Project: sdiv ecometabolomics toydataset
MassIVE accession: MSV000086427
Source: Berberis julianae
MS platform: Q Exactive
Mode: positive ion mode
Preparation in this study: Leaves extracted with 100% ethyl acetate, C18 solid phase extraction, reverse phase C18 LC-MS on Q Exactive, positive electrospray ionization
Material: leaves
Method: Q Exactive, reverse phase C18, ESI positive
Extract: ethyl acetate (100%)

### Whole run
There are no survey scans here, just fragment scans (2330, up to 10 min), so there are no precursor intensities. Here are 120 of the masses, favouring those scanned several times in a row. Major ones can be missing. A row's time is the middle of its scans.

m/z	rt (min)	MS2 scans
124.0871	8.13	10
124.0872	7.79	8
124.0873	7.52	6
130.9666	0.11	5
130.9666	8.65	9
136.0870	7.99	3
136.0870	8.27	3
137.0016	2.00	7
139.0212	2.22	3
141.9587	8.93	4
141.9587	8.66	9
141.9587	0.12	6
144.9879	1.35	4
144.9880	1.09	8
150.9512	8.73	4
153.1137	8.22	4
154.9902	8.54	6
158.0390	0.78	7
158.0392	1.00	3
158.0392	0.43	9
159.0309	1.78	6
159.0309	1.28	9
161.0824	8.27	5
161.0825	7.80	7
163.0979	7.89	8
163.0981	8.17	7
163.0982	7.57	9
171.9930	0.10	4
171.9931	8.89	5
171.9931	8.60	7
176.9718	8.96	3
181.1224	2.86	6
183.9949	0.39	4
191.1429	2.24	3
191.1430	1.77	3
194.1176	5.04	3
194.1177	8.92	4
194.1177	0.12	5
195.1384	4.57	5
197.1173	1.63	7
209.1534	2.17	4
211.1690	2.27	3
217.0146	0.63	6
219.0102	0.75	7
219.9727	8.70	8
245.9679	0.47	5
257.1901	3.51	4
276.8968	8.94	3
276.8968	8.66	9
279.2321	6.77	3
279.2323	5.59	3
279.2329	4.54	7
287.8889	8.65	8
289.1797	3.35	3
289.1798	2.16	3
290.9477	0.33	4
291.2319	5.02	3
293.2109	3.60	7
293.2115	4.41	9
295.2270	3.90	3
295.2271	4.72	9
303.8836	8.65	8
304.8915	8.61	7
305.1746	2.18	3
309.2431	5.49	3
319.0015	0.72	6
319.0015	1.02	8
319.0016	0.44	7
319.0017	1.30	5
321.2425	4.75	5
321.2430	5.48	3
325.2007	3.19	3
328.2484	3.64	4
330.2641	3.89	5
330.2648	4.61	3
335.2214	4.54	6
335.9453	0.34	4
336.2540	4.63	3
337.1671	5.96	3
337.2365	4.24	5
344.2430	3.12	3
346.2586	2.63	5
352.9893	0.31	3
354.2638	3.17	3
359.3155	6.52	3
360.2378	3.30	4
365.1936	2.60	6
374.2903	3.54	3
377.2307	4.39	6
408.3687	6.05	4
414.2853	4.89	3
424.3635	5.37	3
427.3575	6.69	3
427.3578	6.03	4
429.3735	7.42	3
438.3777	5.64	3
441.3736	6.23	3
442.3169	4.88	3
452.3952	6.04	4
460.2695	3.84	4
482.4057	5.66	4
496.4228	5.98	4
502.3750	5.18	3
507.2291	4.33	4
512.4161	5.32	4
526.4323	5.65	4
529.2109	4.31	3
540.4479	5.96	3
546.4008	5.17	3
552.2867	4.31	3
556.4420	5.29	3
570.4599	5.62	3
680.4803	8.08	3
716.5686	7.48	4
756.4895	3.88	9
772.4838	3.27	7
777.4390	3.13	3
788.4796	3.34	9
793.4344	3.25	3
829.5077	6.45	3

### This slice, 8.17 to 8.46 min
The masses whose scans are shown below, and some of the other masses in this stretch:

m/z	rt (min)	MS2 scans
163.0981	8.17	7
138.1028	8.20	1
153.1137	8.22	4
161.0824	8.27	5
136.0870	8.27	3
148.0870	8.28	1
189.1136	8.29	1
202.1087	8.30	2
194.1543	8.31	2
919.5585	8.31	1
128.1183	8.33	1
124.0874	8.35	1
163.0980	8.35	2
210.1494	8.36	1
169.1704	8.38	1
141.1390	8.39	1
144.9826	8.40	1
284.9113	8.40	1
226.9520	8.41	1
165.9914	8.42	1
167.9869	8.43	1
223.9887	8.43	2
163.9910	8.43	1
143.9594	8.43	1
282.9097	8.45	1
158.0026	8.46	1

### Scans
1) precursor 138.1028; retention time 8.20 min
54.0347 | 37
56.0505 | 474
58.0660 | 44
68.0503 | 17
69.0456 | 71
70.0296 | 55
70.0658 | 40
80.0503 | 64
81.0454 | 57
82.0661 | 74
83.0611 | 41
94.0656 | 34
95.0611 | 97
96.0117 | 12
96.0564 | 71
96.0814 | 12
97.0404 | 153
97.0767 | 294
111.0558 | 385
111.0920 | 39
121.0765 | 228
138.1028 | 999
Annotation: The ion is C7H12N3+. (p = 1.00).
Assigned peaks: 54.0347: C3H4N+ (loss of C4H8N2) | 56.0505: C3H6N+ (loss of C4H6N2) | 58.0660: C3H8N+ (loss of C4H4N2) | 69.0456: C3H5N2+ (loss of C4H7N) | 70.0658: C4H8N+ (loss of C3H4N2) | 80.0503: C5H6N+ (loss of C2H6N2) | 81.0454: C4H5N2+ (loss of C3H7N) | 82.0661: C5H8N+ (loss of C2H4N2) | 83.0611: C4H7N2+ (loss of C3H5N) | 94.0656: C6H8N+ (loss of CH4N2) | 95.0611: C5H7N2+ (loss of C2H5N) | 96.0564: C4H6N3+ (loss of C3H6) | 97.0767: C5H9N2+ (loss of C2H3N) | 111.0920: C6H11N2+ (loss of HCN) | 121.0765: C7H9N2+ (loss of NH3) | 138.1028: C7H12N3+ precursor

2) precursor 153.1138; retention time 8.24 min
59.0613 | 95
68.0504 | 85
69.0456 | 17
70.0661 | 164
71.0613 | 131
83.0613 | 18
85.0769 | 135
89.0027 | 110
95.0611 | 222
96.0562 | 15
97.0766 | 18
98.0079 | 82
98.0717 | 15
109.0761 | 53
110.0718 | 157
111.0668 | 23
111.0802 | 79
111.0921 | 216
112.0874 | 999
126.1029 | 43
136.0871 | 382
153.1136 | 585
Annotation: The ion is C7H13N4+. (p = 1.00).
Assigned peaks: 59.0613: C2H7N2+ (loss of C5H6N2) | 68.0504: C4H6N+ (loss of C3H7N3) | 70.0661: C4H8N+ (loss of C3H5N3) | 71.0613: C3H7N2+ (loss of C4H6N2) | 85.0769: C4H9N2+ (loss of C3H4N2) | 95.0611: C5H7N2+ (loss of C2H6N2) | 109.0761: C6H9N2+ (loss of CH4N2) | 110.0718: C5H8N3+ (loss of C2H5N) | 111.0921: C6H11N2+ (loss of CH2N2) | 112.0874: C5H10N3+ (loss of C2H3N) | 126.1029: C6H12N3+ (loss of HCN) | 136.0871: C7H10N3+ (loss of NH3) | 153.1136: C7H13N4+ precursor

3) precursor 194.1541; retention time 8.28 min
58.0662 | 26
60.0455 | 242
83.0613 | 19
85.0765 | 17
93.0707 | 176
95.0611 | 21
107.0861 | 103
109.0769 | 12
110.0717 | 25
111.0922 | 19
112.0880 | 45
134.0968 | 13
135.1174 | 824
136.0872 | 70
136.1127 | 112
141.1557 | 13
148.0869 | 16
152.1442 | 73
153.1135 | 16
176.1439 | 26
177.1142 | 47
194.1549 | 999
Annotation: Likely formula C12H19NO ([M+H]+, ion C12H20NO+). (p = 0.86).
Assigned peaks: 60.0455: C2H6NO+ (loss of C10H14) | 93.0707: C7H9+ (loss of C5H11NO) | 107.0861: C8H11+ (loss of C4H9NO) | 135.1174: C10H15+ (loss of C2H5NO) | 136.1127: C9H14N+ (loss of C3H6O) | 152.1442: C10H18N+ (loss of C2H2O) | 194.1549: C12H20NO+ precursor
Ranked candidates for C12H19NO [M+H]+: N-(1-adamantyl)acetamide, CC(=O)NC12CC3CC(CC(C3)C1)C2, p=6% | N-(4,7,7-trimethyl-3-bicyclo[4.1.0]hept-4-enyl)acetamide, CC(=O)NC1CC2C(C=C1C)C2(C)C, p=4% | none of these, p=90%

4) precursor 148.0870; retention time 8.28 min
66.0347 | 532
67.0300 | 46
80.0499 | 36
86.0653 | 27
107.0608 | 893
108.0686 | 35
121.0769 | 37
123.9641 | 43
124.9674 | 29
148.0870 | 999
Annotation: The ion is C8H10N3+. (p = 1.00).
Assigned peaks: 66.0347: C4H4N+ (loss of C4H6N2) | 67.0300: C3H3N2+ (loss of C5H7N) | 80.0499: C5H6N+ (loss of C3H4N2) | 107.0608: C6H7N2+ (loss of C2H3N) | 121.0769: C7H9N2+ (loss of HCN) | 148.0870: C8H10N3+ precursor

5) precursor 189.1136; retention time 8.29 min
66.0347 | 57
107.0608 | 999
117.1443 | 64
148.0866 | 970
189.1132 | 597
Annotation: The ion is C10H13N4+. (p = 1.00).
Assigned peaks: 66.0347: C4H4N+ (loss of C6H9N3) | 107.0608: C6H7N2+ (loss of C4H6N2) | 148.0866: C8H10N3+ (loss of C2H3N) | 189.1132: C10H13N4+ precursor

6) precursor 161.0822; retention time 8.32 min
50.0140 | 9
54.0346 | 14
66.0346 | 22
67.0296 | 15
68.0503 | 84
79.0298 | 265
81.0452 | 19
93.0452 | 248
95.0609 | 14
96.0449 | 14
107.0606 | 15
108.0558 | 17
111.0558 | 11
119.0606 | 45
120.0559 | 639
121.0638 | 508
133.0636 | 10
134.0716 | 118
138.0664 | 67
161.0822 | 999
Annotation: The ion is C8H9N4+. (p = 1.00).
Assigned peaks: 68.0503: C4H6N+ (loss of C4H3N3) | 79.0298: C4H3N2+ (loss of C4H6N2) | 93.0452: C5H5N2+ (loss of C3H4N2) | 119.0606: C7H7N2+ (loss of CH2N2) | 120.0559: C6H6N3+ (loss of C2H3N) | 121.0638: C6H7N3+• | 134.0716: C7H8N3+ (loss of HCN) | 161.0822: C8H9N4+ precursor

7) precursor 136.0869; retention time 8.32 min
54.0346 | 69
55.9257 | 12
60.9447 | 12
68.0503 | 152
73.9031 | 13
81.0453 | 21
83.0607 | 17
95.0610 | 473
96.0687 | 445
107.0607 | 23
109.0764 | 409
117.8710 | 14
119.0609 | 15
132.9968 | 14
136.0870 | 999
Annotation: The ion is C7H10N3+. (p = 1.00).
Assigned peaks: 54.0346: C3H4N+ (loss of C4H6N2) | 68.0503: C4H6N+ (loss of C3H4N2) | 81.0453: C4H5N2+ (loss of C3H5N) | 95.0610: C5H7N2+ (loss of C2H3N) | 107.0607: C6H7N2+ (loss of CH3N) | 109.0764: C6H9N2+ (loss of HCN) | 136.0870: C7H10N3+ precursor

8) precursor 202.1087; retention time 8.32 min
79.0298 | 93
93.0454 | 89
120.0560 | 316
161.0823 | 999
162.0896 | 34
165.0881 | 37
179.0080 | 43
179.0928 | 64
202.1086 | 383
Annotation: The ion is C10H12N5+. (p = 1.00).
Assigned peaks: 79.0298: C4H3N2+ (loss of C6H9N3) | 93.0454: C5H5N2+ (loss of C5H7N3) | 120.0560: C6H6N3+ (loss of C4H6N2) | 161.0823: C8H9N4+ (loss of C2H3N) | 202.1086: C10H12N5+ precursor

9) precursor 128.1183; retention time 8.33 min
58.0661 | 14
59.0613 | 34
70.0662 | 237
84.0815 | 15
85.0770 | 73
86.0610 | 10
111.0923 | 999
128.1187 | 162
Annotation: The ion is C6H14N3+. (p = 1.00).
Assigned peaks: 70.0662: C4H8N+ (loss of C2H6N2) | 85.0770: C4H9N2+ (loss of C2H5N) | 111.0923: C6H11N2+ (loss of NH3) | 128.1187: C6H14N3+ precursor
Ranked candidates for C6H13N3 [M+H]+: (2-methyl-1,4,5,6-tetrahydropyrimidin-6-yl)methanamine, CC1=NCCC(CN)N1, p=13% | 3-(3-aminopropylamino)propanenitrile, N#CCCNCCCN, p=6% | none of these, p=81%

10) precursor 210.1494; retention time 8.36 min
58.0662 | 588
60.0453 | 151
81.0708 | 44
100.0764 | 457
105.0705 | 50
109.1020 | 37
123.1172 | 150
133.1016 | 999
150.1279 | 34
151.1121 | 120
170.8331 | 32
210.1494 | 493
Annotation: The ion is C12H20NO2+. (p = 0.99).
Assigned peaks: 58.0662: C3H8N+ (loss of C9H12O2) | 60.0453: C2H6NO+ (loss of C10H14O) | 81.0708: C6H9+ (loss of C6H11NO2) | 100.0764: C5H10NO+ (loss of C7H10O) | 105.0705: C8H9+ (loss of C4H11NO2) | 123.1172: C9H15+ (loss of C3H5NO2) | 133.1016: C10H13+ (loss of C2H7NO2) | 151.1121: C10H15O+ (loss of C2H5NO) | 210.1494: C12H20NO2+ precursor

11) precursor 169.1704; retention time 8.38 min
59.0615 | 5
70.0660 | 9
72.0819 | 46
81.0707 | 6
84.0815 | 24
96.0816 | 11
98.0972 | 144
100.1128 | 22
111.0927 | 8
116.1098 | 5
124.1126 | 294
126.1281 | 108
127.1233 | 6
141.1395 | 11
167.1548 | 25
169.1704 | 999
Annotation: Likely formula C10H20N2 ([M+H]+, ion C10H21N2+). (p = 0.89).
Assigned peaks: 72.0819: C4H10N+ (loss of C6H11N) | 84.0815: C5H10N+ (loss of C5H11N) | 98.0972: C6H12N+ (loss of C4H9N) | 100.1128: C6H14N+ (loss of C4H7N) | 124.1126: C8H14N+ (loss of C2H7N) | 126.1281: C8H16N+ (loss of C2H5N) | 169.1704: C10H21N2+ precursor

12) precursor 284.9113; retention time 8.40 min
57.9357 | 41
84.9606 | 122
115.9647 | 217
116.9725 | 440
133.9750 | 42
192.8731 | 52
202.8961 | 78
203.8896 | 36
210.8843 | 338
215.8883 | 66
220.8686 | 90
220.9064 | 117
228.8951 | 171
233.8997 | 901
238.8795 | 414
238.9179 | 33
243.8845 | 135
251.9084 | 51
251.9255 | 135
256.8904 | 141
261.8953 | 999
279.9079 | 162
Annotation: Reads as inorganic or metal-containing ion. (p = 0.80)

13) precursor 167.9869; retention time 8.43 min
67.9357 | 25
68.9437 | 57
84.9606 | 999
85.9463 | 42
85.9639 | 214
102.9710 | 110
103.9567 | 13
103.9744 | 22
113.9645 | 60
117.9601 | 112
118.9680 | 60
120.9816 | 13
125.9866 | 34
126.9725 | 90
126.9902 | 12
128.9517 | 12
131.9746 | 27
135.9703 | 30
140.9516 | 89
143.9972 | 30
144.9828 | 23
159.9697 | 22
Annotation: Reads as inorganic or metal-containing ion. (p = 0.80)

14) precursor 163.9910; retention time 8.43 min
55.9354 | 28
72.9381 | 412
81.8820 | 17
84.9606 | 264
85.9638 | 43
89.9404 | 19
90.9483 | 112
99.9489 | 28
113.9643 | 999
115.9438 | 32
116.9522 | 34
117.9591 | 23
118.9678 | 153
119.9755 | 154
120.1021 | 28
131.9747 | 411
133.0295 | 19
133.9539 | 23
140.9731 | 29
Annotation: Reads as inorganic or metal-containing ion. (p = 0.80)

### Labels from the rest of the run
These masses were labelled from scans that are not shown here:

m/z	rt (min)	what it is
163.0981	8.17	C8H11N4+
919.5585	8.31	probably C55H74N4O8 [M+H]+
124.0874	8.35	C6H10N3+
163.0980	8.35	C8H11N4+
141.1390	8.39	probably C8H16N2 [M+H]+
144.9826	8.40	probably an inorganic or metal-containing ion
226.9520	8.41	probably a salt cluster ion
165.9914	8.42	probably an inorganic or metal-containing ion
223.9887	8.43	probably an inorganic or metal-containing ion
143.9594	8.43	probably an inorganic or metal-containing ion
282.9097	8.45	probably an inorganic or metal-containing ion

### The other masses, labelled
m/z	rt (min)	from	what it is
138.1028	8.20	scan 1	C7H12N3+
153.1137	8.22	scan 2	C7H13N4+
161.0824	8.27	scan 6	C8H9N4+
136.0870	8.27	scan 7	C7H10N3+
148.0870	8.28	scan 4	C8H10N3+
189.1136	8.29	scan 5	C10H13N4+
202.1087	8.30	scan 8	C10H12N5+
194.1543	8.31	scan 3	probably C12H19NO [M+H]+
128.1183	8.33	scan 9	C6H14N3+
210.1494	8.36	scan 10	C12H20NO2+
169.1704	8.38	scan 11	probably C10H20N2 [M+H]+
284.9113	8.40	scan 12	probably an inorganic or metal-containing ion
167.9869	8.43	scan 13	probably an inorganic or metal-containing ion
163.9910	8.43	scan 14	probably an inorganic or metal-containing ion
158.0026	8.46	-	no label